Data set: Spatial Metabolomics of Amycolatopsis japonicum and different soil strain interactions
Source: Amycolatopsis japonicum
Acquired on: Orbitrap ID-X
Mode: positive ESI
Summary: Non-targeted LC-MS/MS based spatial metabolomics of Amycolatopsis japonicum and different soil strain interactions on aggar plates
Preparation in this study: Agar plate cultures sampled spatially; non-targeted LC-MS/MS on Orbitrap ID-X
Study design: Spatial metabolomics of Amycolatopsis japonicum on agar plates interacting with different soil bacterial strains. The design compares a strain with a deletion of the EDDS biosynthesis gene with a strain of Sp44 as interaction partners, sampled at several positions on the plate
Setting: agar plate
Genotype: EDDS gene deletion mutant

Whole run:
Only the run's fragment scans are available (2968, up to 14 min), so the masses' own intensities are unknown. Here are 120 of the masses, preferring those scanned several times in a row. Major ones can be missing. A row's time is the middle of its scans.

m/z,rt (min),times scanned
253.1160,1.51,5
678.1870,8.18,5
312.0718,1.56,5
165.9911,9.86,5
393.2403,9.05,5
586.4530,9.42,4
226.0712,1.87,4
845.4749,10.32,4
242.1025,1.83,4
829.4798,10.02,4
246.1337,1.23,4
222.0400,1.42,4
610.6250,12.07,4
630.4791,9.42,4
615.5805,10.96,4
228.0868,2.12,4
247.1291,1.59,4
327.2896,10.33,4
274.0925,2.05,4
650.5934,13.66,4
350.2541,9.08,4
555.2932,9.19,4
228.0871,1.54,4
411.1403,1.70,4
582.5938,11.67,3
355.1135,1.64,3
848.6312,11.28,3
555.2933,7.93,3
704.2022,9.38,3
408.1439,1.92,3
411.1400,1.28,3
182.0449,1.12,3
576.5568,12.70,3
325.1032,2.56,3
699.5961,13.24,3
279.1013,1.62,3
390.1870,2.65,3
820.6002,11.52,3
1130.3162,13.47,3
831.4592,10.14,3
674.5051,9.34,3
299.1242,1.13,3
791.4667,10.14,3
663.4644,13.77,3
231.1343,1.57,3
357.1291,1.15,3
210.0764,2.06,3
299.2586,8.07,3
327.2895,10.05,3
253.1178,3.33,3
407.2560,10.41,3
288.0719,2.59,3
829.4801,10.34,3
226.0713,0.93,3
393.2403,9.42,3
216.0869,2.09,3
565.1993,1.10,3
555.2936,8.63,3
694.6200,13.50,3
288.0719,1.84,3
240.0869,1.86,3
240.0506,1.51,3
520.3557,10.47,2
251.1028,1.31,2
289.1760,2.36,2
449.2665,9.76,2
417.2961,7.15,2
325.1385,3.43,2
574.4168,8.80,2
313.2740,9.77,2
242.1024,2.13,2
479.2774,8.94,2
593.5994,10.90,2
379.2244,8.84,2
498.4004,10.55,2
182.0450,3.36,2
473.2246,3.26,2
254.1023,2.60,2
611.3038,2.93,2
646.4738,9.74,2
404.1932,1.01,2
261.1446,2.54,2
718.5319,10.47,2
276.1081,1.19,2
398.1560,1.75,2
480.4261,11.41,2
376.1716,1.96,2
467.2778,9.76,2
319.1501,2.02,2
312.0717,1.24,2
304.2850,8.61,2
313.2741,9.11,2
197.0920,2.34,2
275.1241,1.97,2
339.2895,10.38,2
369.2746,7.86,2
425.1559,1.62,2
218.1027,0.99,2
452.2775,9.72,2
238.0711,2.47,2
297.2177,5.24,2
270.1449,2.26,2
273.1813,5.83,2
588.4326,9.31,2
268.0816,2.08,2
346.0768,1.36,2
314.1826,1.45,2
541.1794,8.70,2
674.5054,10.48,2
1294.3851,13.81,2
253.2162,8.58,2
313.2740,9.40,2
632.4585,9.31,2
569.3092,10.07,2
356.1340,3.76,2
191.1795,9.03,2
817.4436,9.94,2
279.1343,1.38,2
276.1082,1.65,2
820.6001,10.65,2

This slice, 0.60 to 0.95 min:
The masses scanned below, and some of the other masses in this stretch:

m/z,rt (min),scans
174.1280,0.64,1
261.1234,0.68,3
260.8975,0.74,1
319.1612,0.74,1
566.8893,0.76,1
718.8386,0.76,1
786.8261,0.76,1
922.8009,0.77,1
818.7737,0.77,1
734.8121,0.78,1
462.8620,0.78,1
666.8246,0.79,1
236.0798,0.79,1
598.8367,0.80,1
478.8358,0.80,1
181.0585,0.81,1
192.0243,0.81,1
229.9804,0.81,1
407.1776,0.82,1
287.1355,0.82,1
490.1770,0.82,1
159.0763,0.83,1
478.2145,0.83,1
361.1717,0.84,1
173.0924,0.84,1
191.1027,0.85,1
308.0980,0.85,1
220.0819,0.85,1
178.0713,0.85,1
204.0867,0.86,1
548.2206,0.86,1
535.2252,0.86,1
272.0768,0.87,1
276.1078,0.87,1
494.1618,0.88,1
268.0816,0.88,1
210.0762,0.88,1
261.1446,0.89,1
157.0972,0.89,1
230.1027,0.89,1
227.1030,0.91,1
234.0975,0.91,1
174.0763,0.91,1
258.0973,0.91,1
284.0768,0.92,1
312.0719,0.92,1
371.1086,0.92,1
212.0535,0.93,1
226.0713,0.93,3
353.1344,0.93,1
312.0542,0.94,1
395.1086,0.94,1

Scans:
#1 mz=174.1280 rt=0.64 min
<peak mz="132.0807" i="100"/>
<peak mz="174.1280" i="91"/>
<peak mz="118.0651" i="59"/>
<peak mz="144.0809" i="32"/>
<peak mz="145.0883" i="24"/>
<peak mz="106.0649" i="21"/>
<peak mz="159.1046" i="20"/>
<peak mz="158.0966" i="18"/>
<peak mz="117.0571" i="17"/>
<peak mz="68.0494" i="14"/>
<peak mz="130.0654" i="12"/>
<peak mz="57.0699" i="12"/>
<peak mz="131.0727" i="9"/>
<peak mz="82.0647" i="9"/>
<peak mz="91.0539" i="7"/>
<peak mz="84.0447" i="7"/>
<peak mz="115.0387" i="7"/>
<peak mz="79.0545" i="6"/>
Putatively 2,2,4-Trimethyl-1,2-dihydroquinoline (C12H15N, [M+H]+): CC1=CC(C)(C)Nc2ccccc21. (Organoheterocyclic compounds / Quinolines and derivatives).
Peak formulas, by exact mass:
- 57.0699: C4H9+
- 79.0545: C6H7+
- 91.0539: C7H7+
- 106.0649: C7H8N+
- 117.0571: C8H7N+•
- 118.0651: C8H8N+
- 130.0654: C9H8N+
- 132.0807: C9H10N+
- 144.0809: C10H10N+
- 145.0883: C10H11N+•
- 158.0966: C11H12N+
- 159.1046: C11H13N+•
- 174.1280: C12H16N+ (precursor)

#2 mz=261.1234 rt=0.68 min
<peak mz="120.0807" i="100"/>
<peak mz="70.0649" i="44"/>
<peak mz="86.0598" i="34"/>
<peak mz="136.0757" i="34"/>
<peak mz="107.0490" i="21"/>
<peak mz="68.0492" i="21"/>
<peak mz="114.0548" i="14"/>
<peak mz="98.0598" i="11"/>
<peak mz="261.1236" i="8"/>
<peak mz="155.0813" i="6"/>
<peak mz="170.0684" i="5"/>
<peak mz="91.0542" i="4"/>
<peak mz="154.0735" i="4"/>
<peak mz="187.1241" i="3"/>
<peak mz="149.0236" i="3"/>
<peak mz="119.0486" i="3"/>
Ion formula C14H17N2O3+; adduct and structure open. (p = 1.00). Likely class: Carboxylic acids and derivatives.
Peak formulas, by exact mass:
- 68.0492: C4H6N+
- 70.0649: C4H8N+
- 86.0598: C4H8NO+
- 98.0598: C5H8NO+
- 107.0490: C7H7O+
- 114.0548: C5H8NO2+
- 120.0807: C8H10N+
- 136.0757: C8H10NO+
- 155.0813: C7H11N2O2+
- 261.1236: C14H17N2O3+ (precursor)

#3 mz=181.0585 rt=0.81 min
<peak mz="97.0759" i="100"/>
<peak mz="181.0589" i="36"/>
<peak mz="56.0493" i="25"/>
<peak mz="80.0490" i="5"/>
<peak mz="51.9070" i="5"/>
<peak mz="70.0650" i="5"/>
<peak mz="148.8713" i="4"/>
Ion formula C6H10N2NaO3+; adduct and structure open. Another ion of the same compound would help confirm this. (p = 0.97).
Peak formulas, by exact mass:
- 56.0493: C3H6N+
- 70.0650: C4H8N+
- 80.0490: C5H6N+
- 97.0759: C5H9N2+
- 181.0589: C6H10N2NaO3+ (precursor)

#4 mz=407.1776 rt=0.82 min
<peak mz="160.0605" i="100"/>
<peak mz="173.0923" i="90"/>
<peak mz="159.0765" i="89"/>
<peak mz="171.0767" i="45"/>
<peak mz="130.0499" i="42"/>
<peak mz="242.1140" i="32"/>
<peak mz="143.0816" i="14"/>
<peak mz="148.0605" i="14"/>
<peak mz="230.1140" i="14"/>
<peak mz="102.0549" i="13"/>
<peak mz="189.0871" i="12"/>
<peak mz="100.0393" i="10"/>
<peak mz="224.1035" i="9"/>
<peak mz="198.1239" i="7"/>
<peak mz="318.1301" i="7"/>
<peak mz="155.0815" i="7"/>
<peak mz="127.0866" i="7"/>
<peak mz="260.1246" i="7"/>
C15H27N4O9+; most likely C15H26N4O9 as [M+H]+. No structure assigned. (p = 0.96). Likely class: Carboxylic acids and derivatives.
Peak formulas, by exact mass:
- 100.0393: C4H6NO2+
- 102.0549: C4H8NO2+
- 127.0866: C6H11N2O+
- 130.0499: C5H8NO3+
- 143.0816: C6H11N2O2+
- 148.0605: C5H10NO4+
- 155.0815: C7H11N2O2+
- 159.0765: C6H11N2O3+
- 160.0605: C6H10NO4+
- 171.0767: C7H11N2O3+
- 173.0923: C7H13N2O3+
- 189.0871: C7H13N2O4+
- 198.1239: C9H16N3O2+
- 224.1035: C10H14N3O3+
- 230.1140: C9H16N3O4+
- 242.1140: C10H16N3O4+
- 260.1246: C10H18N3O5+
- 318.1301: C12H20N3O7+
Possible structures for C15H26N4O9 [M+H]+ (probability):
- 11% CNC(=O)CN(CCN(CCN(CC(=O)O)CC(=O)O)CC(=O)O)CC(=O)O
- 89% something else

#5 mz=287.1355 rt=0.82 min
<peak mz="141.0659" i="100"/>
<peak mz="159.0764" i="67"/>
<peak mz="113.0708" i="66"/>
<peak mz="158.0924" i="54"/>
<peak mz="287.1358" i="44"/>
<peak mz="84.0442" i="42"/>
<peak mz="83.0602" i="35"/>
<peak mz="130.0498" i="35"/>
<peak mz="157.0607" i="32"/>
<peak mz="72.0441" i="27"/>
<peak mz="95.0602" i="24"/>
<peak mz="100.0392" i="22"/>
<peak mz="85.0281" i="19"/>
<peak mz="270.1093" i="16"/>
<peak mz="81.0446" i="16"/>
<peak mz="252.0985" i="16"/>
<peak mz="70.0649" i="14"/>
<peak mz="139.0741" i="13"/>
C11H19N4O5+; most likely C11H18N4O5 as [M+H]+. No structure assigned. (p = 0.89). Likely class: Carboxylic acids and derivatives.
Peak formulas, by exact mass:
- 70.0649: C4H8N+
- 72.0441: C3H6NO+
- 81.0446: C4H5N2+
- 83.0602: C4H7N2+
- 84.0442: C4H6NO+
- 85.0281: C4H5O2+
- 95.0602: C5H7N2+
- 100.0392: C4H6NO2+
- 113.0708: C5H9N2O+
- 130.0498: C5H8NO3+
- 139.0741: C6H9N3O+•
- 141.0659: C6H9N2O2+
- 157.0607: C6H9N2O3+
- 158.0924: C6H12N3O2+
- 159.0764: C6H11N2O3+
- 252.0985: C11H14N3O4+
- 287.1358: C11H19N4O5+ (precursor)

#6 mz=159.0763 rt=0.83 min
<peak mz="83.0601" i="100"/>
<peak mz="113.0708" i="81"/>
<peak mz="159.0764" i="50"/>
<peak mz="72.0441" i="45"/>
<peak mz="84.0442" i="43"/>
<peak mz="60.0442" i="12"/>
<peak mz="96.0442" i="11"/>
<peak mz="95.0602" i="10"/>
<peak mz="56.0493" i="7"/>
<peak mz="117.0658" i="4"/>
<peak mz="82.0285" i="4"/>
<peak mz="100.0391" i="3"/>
C6H10N2O3, seen as [M+H]+. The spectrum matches 5-hydroxyectoine, CC1=NC(C(=O)O)C(O)CN1 (MSI level 2). No standard was run, so an isomer is possible. Belongs to Organic acids and derivatives / Carboxylic acids and derivatives.
Peak formulas, by exact mass:
- 56.0493: C3H6N+
- 60.0442: C2H6NO+
- 72.0441: C3H6NO+
- 83.0601: C4H7N2+
- 84.0442: C4H6NO+
- 95.0602: C5H7N2+
- 96.0442: C5H6NO+
- 100.0391: C4H6NO2+
- 113.0708: C5H9N2O+
- 117.0658: C4H9N2O2+
- 159.0764: C6H11N2O3+ (precursor)

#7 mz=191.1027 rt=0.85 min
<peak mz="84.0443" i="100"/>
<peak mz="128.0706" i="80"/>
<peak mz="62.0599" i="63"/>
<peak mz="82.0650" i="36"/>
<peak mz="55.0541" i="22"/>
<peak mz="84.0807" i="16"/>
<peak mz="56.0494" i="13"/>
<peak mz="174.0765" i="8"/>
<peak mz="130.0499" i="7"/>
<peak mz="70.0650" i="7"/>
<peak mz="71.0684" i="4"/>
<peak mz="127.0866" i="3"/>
Tentatively n5-(2-hydroxyethyl)-l-glutamine, NC(CCC(=O)NCCO)C(=O)O (C7H14N2O4, [M+H]+). (p = 0.53). Likely class: Carboxylic acids and derivatives.
Peak formulas, by exact mass:
- 55.0541: C4H7+
- 56.0494: C3H6N+
- 62.0599: C2H8NO+
- 70.0650: C4H8N+
- 82.0650: C5H8N+
- 84.0443: C4H6NO+
- 84.0807: C5H10N+
- 128.0706: C6H10NO2+
- 130.0499: C5H8NO3+
- 174.0765: C7H12NO4+
Possible structures for C7H14N2O4 [M+H]+ (probability):
- 53% n5-(2-hydroxyethyl)-l-glutamine, NC(CCC(=O)NCCO)C(=O)O
- 4% 2-amino-5-(2-aminoethoxy)-5-oxopentanoic acid, NCCOC(=O)CCC(N)C(=O)O
- 43% something else

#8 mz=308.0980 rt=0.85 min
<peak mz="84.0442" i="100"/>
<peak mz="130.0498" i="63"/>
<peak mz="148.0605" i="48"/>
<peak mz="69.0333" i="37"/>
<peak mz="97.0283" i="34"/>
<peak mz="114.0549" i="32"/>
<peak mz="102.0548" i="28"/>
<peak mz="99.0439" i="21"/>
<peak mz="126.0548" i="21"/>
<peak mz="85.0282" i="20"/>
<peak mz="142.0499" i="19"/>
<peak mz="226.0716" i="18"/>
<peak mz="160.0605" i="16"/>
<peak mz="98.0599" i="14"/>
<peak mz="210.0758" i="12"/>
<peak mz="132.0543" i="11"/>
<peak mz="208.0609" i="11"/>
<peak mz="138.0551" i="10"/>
Ion formula C11H18NO9+; adduct and structure open. (p = 0.99). Likely class: Carboxylic acids and derivatives.
Peak formulas, by exact mass:
- 69.0333: C4H5O+
- 84.0442: C4H6NO+
- 85.0282: C4H5O2+
- 97.0283: C5H5O2+
- 98.0599: C5H8NO+
- 99.0439: C5H7O2+
- 102.0548: C4H8NO2+
- 114.0549: C5H8NO2+
- 126.0548: C6H8NO2+
- 130.0498: C5H8NO3+
- 138.0551: C7H8NO2+
- 142.0499: C6H8NO3+
- 148.0605: C5H10NO4+
- 160.0605: C6H10NO4+
- 208.0609: C10H10NO4+
- 210.0758: C10H12NO4+
- 226.0716: C10H12NO5+

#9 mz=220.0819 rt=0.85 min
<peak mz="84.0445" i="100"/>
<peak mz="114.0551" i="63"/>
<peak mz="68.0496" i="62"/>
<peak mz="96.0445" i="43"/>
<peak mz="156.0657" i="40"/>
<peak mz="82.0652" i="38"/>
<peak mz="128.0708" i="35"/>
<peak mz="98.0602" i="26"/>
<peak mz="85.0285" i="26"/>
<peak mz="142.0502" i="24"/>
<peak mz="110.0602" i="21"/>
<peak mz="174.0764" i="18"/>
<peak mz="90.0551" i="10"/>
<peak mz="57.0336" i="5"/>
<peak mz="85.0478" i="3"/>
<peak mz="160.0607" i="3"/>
C8H14NO6+; most likely C8H13NO6 as [M+H]+. No structure assigned. (p = 1.00). Likely class: Carboxylic acids and derivatives.
Peak formulas, by exact mass:
- 57.0336: C3H5O+
- 68.0496: C4H6N+
- 82.0652: C5H8N+
- 84.0445: C4H6NO+
- 85.0285: C4H5O2+
- 90.0551: C3H8NO2+
- 96.0445: C5H6NO+
- 98.0602: C5H8NO+
- 110.0602: C6H8NO+
- 114.0551: C5H8NO2+
- 128.0708: C6H10NO2+
- 142.0502: C6H8NO3+
- 156.0657: C7H10NO3+
- 174.0764: C7H12NO4+
Possible structures for C8H13NO6 [M+H]+ (probability):
- 37% 2-[(2-methoxyacetyl)amino]pentanedioic acid, COCC(=O)NC(CCC(=O)O)C(=O)O
- 63% something else

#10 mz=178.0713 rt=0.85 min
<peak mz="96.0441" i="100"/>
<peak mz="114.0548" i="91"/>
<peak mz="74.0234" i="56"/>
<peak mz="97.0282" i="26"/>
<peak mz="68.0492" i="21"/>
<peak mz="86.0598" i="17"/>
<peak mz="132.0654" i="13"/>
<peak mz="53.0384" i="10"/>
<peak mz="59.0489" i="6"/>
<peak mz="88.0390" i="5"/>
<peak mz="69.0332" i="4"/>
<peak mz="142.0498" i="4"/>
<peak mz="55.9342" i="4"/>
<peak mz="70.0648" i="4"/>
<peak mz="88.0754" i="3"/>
Ion formula C6H12NO5+; adduct and structure open. (p = 1.00). Likely class: Carboxylic acids and derivatives.
Peak formulas, by exact mass:
- 53.0384: C4H5+
- 59.0489: C3H7O+
- 68.0492: C4H6N+
- 69.0332: C4H5O+
- 74.0234: C2H4NO2+
- 86.0598: C4H8NO+
- 88.0390: C3H6NO2+
- 96.0441: C5H6NO+
- 97.0282: C5H5O2+
- 114.0548: C5H8NO2+
- 132.0654: C5H10NO3+
- 142.0498: C6H8NO3+

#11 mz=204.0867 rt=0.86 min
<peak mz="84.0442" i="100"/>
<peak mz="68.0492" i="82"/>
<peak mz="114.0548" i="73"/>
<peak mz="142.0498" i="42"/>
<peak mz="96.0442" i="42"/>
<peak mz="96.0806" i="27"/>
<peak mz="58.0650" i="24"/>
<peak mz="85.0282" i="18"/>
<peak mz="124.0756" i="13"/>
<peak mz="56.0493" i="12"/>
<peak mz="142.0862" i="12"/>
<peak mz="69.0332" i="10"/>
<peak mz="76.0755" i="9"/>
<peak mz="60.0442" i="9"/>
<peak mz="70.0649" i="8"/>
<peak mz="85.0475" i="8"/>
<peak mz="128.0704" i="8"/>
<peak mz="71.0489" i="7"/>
Ion formula C8H14NO5+; adduct and structure open. (p = 1.00).
Peak formulas, by exact mass:
- 56.0493: C3H6N+
- 58.0650: C3H8N+
- 60.0442: C2H6NO+
- 68.0492: C4H6N+
- 69.0332: C4H5O+
- 70.0649: C4H8N+
- 71.0489: C4H7O+
- 76.0755: C3H10NO+
- 84.0442: C4H6NO+
- 85.0282: C4H5O2+
- 96.0442: C5H6NO+
- 96.0806: C6H10N+
- 114.0548: C5H8NO2+
- 124.0756: C7H10NO+
- 128.0704: C6H10NO2+
- 142.0498: C6H8NO3+
- 142.0862: C7H12NO2+

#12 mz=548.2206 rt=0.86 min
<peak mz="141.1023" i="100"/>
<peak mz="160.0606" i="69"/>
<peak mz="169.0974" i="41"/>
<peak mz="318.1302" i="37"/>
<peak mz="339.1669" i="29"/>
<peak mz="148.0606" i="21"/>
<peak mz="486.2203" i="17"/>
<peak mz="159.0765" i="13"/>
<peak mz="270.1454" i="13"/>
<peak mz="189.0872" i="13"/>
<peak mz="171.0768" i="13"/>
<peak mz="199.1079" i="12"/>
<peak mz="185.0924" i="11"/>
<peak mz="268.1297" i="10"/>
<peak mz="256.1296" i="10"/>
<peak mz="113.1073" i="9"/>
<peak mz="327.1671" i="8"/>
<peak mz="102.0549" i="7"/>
C21H34N5O12+; most likely C21H33N5O12 as [M+H]+. No structure assigned. (p = 0.77).
Peak formulas, by exact mass:
- 102.0549: C4H8NO2+
- 113.1073: C6H13N2+
- 141.1023: C7H13N2O+
- 148.0606: C5H10NO4+
- 159.0765: C6H11N2O3+
- 160.0606: C6H10NO4+
- 169.0974: C8H13N2O2+
- 171.0768: C7H11N2O3+
- 185.0924: C8H13N2O3+
- 189.0872: C7H13N2O4+
- 199.1079: C9H15N2O3+
- 256.1296: C11H18N3O4+
- 268.1297: C12H18N3O4+
- 270.1454: C12H20N3O4+
- 339.1669: C15H23N4O5+
- 486.2203: C20H32N5O9+

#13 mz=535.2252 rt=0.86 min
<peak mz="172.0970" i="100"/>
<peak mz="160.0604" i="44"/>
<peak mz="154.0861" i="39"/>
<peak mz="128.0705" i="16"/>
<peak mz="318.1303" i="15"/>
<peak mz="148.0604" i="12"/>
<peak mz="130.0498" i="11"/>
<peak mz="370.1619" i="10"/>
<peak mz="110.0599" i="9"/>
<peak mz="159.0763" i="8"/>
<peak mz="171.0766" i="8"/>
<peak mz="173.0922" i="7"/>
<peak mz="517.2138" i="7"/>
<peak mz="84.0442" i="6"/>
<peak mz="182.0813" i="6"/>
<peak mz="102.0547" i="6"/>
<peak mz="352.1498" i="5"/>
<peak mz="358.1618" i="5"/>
Ranked ion formulas (unconfirmed): C21H35N4O12+ 0.17. Low-mass fragments fit 173.0922 C7H13N2O3+, 172.0970 C8H14NO3+, 171.0766 C7H11N2O3+, 160.0604 C6H10NO4+, 159.0763 C6H11N2O3+, 154.0861 C8H12NO2+, 148.0604 C5H10NO4+, 130.0498 C5H8NO3+, 128.0705 C6H10NO2+, 110.0599 C6H8NO+, 102.0547 C4H8NO2+, 84.0442 C4H6NO+.

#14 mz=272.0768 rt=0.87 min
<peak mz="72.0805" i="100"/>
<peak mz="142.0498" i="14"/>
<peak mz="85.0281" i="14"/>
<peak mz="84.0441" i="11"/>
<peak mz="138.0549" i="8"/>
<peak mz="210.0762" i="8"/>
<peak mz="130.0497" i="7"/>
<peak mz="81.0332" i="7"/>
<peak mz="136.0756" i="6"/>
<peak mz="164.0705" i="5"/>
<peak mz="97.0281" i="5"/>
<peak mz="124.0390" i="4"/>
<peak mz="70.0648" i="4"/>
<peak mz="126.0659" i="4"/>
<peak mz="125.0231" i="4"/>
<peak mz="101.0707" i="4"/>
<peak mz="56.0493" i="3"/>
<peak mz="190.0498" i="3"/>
Ion formula probably C11H14NO7+. (p = 0.78). Likely class: Carboxylic acids and derivatives.
Peak formulas, by exact mass:
- 72.0805: C4H10N+
- 81.0332: C5H5O+
- 84.0441: C4H6NO+
- 85.0281: C4H5O2+
- 97.0281: C5H5O2+
- 124.0390: C6H6NO2+
- 130.0497: C5H8NO3+
- 136.0756: C8H10NO+
- 138.0549: C7H8NO2+
- 142.0498: C6H8NO3+
- 164.0705: C9H10NO2+
- 210.0762: C10H12NO4+

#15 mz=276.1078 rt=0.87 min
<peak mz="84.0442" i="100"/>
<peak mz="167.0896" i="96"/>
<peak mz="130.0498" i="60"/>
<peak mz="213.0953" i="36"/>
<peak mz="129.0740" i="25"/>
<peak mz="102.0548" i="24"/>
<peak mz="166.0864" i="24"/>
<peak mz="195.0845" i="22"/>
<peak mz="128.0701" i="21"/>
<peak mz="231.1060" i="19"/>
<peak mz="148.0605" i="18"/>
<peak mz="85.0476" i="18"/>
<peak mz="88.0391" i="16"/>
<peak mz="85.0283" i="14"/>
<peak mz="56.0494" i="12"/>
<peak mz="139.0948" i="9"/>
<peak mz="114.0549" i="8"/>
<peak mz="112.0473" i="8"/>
C11H18NO7+; most likely C11H17NO7 as [M+H]+. No structure assigned. (p = 0.81). Likely class: Carboxylic acids and derivatives.
Peak formulas, by exact mass:
- 56.0494: C3H6N+
- 84.0442: C4H6NO+
- 85.0283: C4H5O2+
- 88.0391: C3H6NO2+
- 102.0548: C4H8NO2+
- 114.0549: C5H8NO2+
- 128.0701: C6H10NO2+
- 130.0498: C5H8NO3+
- 148.0605: C5H10NO4+
- 166.0864: C9H12NO2+
Possible structures for C11H17NO7 [M+H]+ (probability):
- 6% 2-[[(4R)-4-carboxypentanoyl]amino]pentanedioic acid, CC(CCC(=O)NC(CCC(=O)O)C(=O)O)C(=O)O
- 5% 2-(5-carboxypentanoylamino)pentanedioic acid, O=C(O)CCCCC(=O)NC(CCC(=O)O)C(=O)O (in silico)
- 89% something else

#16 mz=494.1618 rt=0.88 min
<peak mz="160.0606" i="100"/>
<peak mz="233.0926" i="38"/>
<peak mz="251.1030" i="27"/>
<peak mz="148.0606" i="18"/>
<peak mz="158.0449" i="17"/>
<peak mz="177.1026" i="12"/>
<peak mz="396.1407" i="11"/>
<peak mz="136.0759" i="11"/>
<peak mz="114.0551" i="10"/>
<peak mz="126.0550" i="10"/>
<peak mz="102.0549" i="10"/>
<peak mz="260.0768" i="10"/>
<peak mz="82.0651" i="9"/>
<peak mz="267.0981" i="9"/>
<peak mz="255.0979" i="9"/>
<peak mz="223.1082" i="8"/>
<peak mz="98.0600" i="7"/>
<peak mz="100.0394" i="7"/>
Ion formula probably C18H28N3O13+. (p = 0.59).
Peak formulas, by exact mass:
- 82.0651: C5H8N+
- 98.0600: C5H8NO+
- 100.0394: C4H6NO2+
- 102.0549: C4H8NO2+
- 114.0551: C5H8NO2+
- 126.0550: C6H8NO2+
- 136.0759: C8H10NO+
- 148.0606: C5H10NO4+
- 158.0449: C6H8NO4+
- 160.0606: C6H10NO4+
- 177.1026: C10H13N2O+
- 223.1082: C11H15N2O3+
- 233.0926: C12H13N2O3+
- 251.1030: C12H15N2O4+
- 255.0979: C11H15N2O5+
- 260.0768: C10H14NO7+
- 267.0981: C12H15N2O5+
- 396.1407: C17H22N3O8+

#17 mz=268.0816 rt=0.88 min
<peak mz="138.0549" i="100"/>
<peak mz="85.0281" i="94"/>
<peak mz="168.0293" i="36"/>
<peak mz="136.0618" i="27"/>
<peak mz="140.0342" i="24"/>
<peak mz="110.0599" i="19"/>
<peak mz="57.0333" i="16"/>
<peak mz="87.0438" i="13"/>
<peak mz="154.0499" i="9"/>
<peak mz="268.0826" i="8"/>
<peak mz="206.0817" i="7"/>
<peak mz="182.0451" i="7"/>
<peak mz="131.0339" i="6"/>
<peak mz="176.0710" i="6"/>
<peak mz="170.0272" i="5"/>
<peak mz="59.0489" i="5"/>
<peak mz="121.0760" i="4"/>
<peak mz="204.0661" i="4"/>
Ion formula probably C12H14NO6+. (p = 0.58).
Peak formulas, by exact mass:
- 57.0333: C3H5O+
- 59.0489: C3H7O+
- 85.0281: C4H5O2+
- 87.0438: C4H7O2+
- 110.0599: C6H8NO+
- 131.0339: C5H7O4+
- 138.0549: C7H8NO2+
- 140.0342: C6H6NO3+
- 154.0499: C7H8NO3+
- 168.0293: C7H6NO4+
- 176.0710: C10H10NO2+
- 182.0451: C8H8NO4+
- 206.0817: C11H12NO3+
- 268.0826: C12H14NO6+ (precursor)

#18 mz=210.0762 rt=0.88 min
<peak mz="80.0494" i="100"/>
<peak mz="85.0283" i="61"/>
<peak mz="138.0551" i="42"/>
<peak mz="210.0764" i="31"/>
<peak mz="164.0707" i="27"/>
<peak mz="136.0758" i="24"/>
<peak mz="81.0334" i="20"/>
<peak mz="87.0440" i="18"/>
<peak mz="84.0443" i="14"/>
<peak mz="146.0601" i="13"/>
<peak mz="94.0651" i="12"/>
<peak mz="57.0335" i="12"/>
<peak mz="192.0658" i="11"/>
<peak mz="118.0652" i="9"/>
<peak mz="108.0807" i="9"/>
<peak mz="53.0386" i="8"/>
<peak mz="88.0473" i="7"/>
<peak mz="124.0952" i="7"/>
Ion formula C10H12NO4+; adduct and structure open. (p = 0.98).
Peak formulas, by exact mass:
- 53.0386: C4H5+
- 57.0335: C3H5O+
- 80.0494: C5H6N+
- 81.0334: C5H5O+
- 84.0443: C4H6NO+
- 85.0283: C4H5O2+
- 87.0440: C4H7O2+
- 94.0651: C6H8N+
- 108.0807: C7H10N+
- 118.0652: C8H8N+
- 136.0758: C8H10NO+
- 138.0551: C7H8NO2+
- 146.0601: C9H8NO+
- 164.0707: C9H10NO2+
- 192.0658: C10H10NO3+
- 210.0764: C10H12NO4+ (precursor)

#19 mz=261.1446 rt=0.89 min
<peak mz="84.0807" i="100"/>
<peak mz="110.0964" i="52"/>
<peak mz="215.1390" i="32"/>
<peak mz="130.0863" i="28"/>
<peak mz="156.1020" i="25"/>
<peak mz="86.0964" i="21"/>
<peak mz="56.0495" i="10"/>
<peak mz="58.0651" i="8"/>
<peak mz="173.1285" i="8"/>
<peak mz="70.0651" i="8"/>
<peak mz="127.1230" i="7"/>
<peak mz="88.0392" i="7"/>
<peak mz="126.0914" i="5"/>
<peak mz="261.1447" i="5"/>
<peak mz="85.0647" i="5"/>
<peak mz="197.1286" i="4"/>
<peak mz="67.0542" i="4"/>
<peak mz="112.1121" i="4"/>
Tentatively CC(=O)NC(CCCCNC(C)C(=O)O)C(=O)O or a related isomer (C11H20N2O5, [M+H]+). (p = 0.59). Likely class: Carboxylic acids and derivatives.
Peak formulas, by exact mass:
- 56.0495: C3H6N+
- 58.0651: C3H8N+
- 67.0542: C5H7+
- 70.0651: C4H8N+
- 84.0807: C5H10N+
- 85.0647: C5H9O+
- 86.0964: C5H12N+
- 88.0392: C3H6NO2+
- 110.0964: C7H12N+
- 112.1121: C7H14N+
- 126.0914: C7H12NO+
- 127.1230: C7H15N2+
- 130.0863: C6H12NO2+
- 156.1020: C8H14NO2+
- 173.1285: C8H17N2O2+
- 197.1286: C10H17N2O2+
- 215.1390: C10H19N2O3+
- 261.1447: C11H21N2O5+ (precursor)
Possible structures for C11H20N2O5 [M+H]+ (probability):
- 36% CC(=O)NC(CCCCNC(C)C(=O)O)C(=O)O
- 64% something else

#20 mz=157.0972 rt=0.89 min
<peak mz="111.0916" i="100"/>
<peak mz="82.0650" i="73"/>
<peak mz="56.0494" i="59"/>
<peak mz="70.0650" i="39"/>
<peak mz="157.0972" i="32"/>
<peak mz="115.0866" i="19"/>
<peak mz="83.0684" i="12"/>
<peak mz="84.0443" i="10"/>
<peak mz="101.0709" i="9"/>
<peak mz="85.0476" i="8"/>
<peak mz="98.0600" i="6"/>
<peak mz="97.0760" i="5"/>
C7H13N2O2+; most likely C7H12N2O2 as [M+H]+. No structure assigned. (p = 0.98). Likely class: Carboxylic acids and derivatives.
Peak formulas, by exact mass:
- 56.0494: C3H6N+
- 70.0650: C4H8N+
- 82.0650: C5H8N+
- 84.0443: C4H6NO+
- 97.0760: C5H9N2+
- 98.0600: C5H8NO+
- 101.0709: C4H9N2O+
- 111.0916: C6H11N2+
- 115.0866: C5H11N2O+
- 157.0972: C7H13N2O2+ (precursor)

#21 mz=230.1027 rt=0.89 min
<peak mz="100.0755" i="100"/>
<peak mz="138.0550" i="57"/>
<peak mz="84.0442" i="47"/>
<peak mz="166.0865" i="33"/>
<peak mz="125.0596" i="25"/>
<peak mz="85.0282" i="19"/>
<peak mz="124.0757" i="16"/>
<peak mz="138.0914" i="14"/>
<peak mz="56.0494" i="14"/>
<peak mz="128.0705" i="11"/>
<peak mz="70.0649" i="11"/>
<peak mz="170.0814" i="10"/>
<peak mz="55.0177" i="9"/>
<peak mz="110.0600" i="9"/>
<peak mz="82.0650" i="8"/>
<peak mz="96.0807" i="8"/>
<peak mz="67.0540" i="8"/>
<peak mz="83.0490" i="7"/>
C10H16NO5+; most likely C10H15NO5 as [M+H]+. No structure assigned. (p = 0.84).
Peak formulas, by exact mass:
- 55.0177: C3H3O+
- 56.0494: C3H6N+
- 67.0540: C5H7+
- 70.0649: C4H8N+
- 82.0650: C5H8N+
- 83.0490: C5H7O+
- 84.0442: C4H6NO+
- 85.0282: C4H5O2+
- 96.0807: C6H10N+
- 100.0755: C5H10NO+
- 110.0600: C6H8NO+
- 124.0757: C7H10NO+
- 125.0596: C7H9O2+
- 128.0705: C6H10NO2+
- 138.0550: C7H8NO2+
- 138.0914: C8H12NO+
- 166.0865: C9H12NO2+
- 170.0814: C8H12NO3+
Possible structures for C10H15NO5 [M+H]+ (probability):
- 13% CC(=O)C=C(C)NC(CCC(=O)O)C(=O)O (in silico)
- 5% 2-(2-oxopiperidin-1-yl)pentanedioic acid, O=C(O)CCC(C(=O)O)N1CCCCC1=O
- 82% something else

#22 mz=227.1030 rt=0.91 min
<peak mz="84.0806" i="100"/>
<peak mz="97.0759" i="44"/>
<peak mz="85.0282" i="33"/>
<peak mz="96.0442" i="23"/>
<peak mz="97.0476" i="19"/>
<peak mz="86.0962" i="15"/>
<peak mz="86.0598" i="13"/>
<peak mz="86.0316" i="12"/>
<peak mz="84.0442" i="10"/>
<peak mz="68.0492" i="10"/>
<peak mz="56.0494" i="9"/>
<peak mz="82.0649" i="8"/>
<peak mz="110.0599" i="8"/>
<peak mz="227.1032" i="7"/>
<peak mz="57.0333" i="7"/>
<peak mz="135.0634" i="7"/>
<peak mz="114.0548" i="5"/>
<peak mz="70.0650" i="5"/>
Ion formula C10H15N2O4+; adduct and structure open. (p = 0.99).
Peak formulas, by exact mass:
- 56.0494: C3H6N+
- 57.0333: C3H5O+
- 68.0492: C4H6N+
- 70.0650: C4H8N+
- 82.0649: C5H8N+
- 84.0442: C4H6NO+
- 84.0806: C5H10N+
- 85.0282: C4H5O2+
- 86.0598: C4H8NO+
- 86.0962: C5H12N+
- 96.0442: C5H6NO+
- 97.0759: C5H9N2+
- 110.0599: C6H8NO+
- 114.0548: C5H8NO2+
- 227.1032: C10H15N2O4+ (precursor)

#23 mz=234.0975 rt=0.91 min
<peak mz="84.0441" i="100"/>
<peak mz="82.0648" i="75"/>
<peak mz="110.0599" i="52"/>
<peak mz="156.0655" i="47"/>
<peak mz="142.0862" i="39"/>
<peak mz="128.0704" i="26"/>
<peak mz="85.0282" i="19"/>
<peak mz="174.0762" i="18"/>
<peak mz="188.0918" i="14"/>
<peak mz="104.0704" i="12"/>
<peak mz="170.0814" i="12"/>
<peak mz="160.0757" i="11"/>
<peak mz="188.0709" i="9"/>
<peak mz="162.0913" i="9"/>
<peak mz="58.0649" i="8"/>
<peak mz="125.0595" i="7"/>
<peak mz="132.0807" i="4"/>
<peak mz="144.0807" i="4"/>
C9H16NO6+; most likely C9H15NO6 as [M+H]+. No structure assigned. (p = 0.98). Likely class: Carboxylic acids and derivatives.
Peak formulas, by exact mass:
- 58.0649: C3H8N+
- 82.0648: C5H8N+
- 84.0441: C4H6NO+
- 85.0282: C4H5O2+
- 104.0704: C4H10NO2+
- 110.0599: C6H8NO+
- 125.0595: C7H9O2+
- 128.0704: C6H10NO2+
- 142.0862: C7H12NO2+
- 156.0655: C7H10NO3+
- 170.0814: C8H12NO3+
- 174.0762: C7H12NO4+
- 188.0918: C8H14NO4+
Possible structures for C9H15NO6 [M+H]+ (probability):
- 15% COC(=O)C(C)NC(CCC(=O)O)C(=O)O (in silico)
- 85% something else

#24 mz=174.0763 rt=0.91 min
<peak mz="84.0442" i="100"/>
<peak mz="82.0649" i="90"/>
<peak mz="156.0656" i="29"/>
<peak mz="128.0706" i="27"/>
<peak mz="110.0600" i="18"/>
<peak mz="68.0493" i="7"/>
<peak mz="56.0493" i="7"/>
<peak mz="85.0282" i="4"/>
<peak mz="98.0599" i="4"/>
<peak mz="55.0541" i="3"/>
Appears at about the same time as scan 7, and the two masses fit one molecule, C7H14N2O4, as [M+H]+ there and [M+H-NH3]+ here. That would make the ion C7H12NO4+.
Peak formulas, by exact mass:
- 56.0493: C3H6N+
- 68.0493: C4H6N+
- 82.0649: C5H8N+
- 84.0442: C4H6NO+
- 110.0600: C6H8NO+
- 128.0706: C6H10NO2+
- 156.0656: C7H10NO3+

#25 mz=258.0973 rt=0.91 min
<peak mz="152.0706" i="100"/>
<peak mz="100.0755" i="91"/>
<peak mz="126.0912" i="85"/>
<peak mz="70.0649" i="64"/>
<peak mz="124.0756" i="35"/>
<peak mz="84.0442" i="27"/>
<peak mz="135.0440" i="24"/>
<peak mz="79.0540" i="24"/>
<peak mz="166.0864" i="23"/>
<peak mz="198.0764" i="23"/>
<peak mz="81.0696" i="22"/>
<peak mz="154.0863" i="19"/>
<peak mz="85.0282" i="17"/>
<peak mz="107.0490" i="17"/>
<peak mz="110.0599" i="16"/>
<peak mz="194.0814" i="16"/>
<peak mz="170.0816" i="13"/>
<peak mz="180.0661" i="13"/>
Ion formula C11H16NO6+; adduct and structure open. (p = 0.99).
Peak formulas, by exact mass:
- 70.0649: C4H8N+
- 79.0540: C6H7+
- 81.0696: C6H9+
- 84.0442: C4H6NO+
- 85.0282: C4H5O2+
- 100.0755: C5H10NO+
- 107.0490: C7H7O+
- 110.0599: C6H8NO+
- 124.0756: C7H10NO+
- 126.0912: C7H12NO+
- 135.0440: C8H7O2+
- 152.0706: C8H10NO2+
- 154.0863: C8H12NO2+
- 166.0864: C9H12NO2+
- 170.0816: C8H12NO3+
- 180.0661: C9H10NO3+
- 194.0814: C10H12NO3+
- 198.0764: C9H12NO4+

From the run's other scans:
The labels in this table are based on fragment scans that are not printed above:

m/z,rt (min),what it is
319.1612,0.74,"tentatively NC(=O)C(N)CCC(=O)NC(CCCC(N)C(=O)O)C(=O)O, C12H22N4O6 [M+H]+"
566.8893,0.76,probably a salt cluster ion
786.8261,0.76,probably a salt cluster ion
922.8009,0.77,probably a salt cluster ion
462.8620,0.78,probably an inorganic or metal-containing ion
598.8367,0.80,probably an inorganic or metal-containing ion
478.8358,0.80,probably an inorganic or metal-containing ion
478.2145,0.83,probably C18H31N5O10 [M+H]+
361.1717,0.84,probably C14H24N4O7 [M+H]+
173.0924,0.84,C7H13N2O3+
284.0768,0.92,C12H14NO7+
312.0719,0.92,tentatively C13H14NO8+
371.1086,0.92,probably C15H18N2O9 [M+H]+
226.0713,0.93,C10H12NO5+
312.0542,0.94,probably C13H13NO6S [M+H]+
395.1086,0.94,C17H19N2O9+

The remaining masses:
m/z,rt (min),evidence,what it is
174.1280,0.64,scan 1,"putatively 2,2,4-Trimethyl-1,2-dihydroquinoline, C12H15N [M+H]+, usually a lab contaminant"
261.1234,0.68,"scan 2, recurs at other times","C14H17N2O3+ (perhaps background, or a peak's tail)"
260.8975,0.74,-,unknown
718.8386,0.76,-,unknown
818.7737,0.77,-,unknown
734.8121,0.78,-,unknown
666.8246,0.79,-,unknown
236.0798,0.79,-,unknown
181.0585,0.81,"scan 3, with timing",probably [M+Na]+ of the molecule that gives 159.0763 (putatively 5-hydroxyectoine)
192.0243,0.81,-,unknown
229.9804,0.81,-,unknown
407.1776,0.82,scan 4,probably C15H26N4O9 [M+H]+
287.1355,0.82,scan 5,probably C11H18N4O5 [M+H]+
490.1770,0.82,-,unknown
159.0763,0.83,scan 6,"putatively 5-hydroxyectoine, C6H10N2O3 [M+H]+"
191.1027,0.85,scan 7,"tentatively n5-(2-hydroxyethyl)-l-glutamine, C7H14N2O4 [M+H]+"
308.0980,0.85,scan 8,C11H18NO9+
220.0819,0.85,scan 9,probably C8H13NO6 [M+H]+
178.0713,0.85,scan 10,C6H12NO5+
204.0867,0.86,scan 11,C8H14NO5+
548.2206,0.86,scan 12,probably C21H33N5O12 [M+H]+
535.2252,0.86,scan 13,unknown
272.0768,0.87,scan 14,tentatively C11H14NO7+
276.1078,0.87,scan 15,probably C11H17NO7 [M+H]+
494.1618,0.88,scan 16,tentatively C18H28N3O13+
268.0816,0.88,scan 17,tentatively C12H14NO6+
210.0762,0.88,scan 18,C10H12NO4+
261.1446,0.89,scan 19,"tentatively CC(=O)NC(CCCCNC(C)C(=O)O)C(=O)O or an isomer, C11H20N2O5 [M+H]+"
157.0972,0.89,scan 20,probably C7H12N2O2 [M+H]+
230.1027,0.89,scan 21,probably C10H15NO5 [M+H]+
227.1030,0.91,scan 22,C10H15N2O4+
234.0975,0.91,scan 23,probably C9H15NO6 [M+H]+
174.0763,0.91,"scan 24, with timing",probably [M+H-NH3]+ of the molecule that gives 191.1027 (tentatively n5-(2-hydroxyethyl)-l-glutamine)
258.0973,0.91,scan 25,C11H16NO6+
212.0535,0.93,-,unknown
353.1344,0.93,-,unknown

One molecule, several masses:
- At 0.83 min, 2 masses probably come from one molecule, putatively 5-hydroxyectoine (C6H10N2O3): 159.0763 [M+H]+ and 181.0585 [M+Na]+.
- At 0.85 min, 2 masses probably come from one molecule, tentatively n5-(2-hydroxyethyl)-l-glutamine (C7H14N2O4): 191.1027 [M+H]+ and 174.0763 [M+H-NH3]+.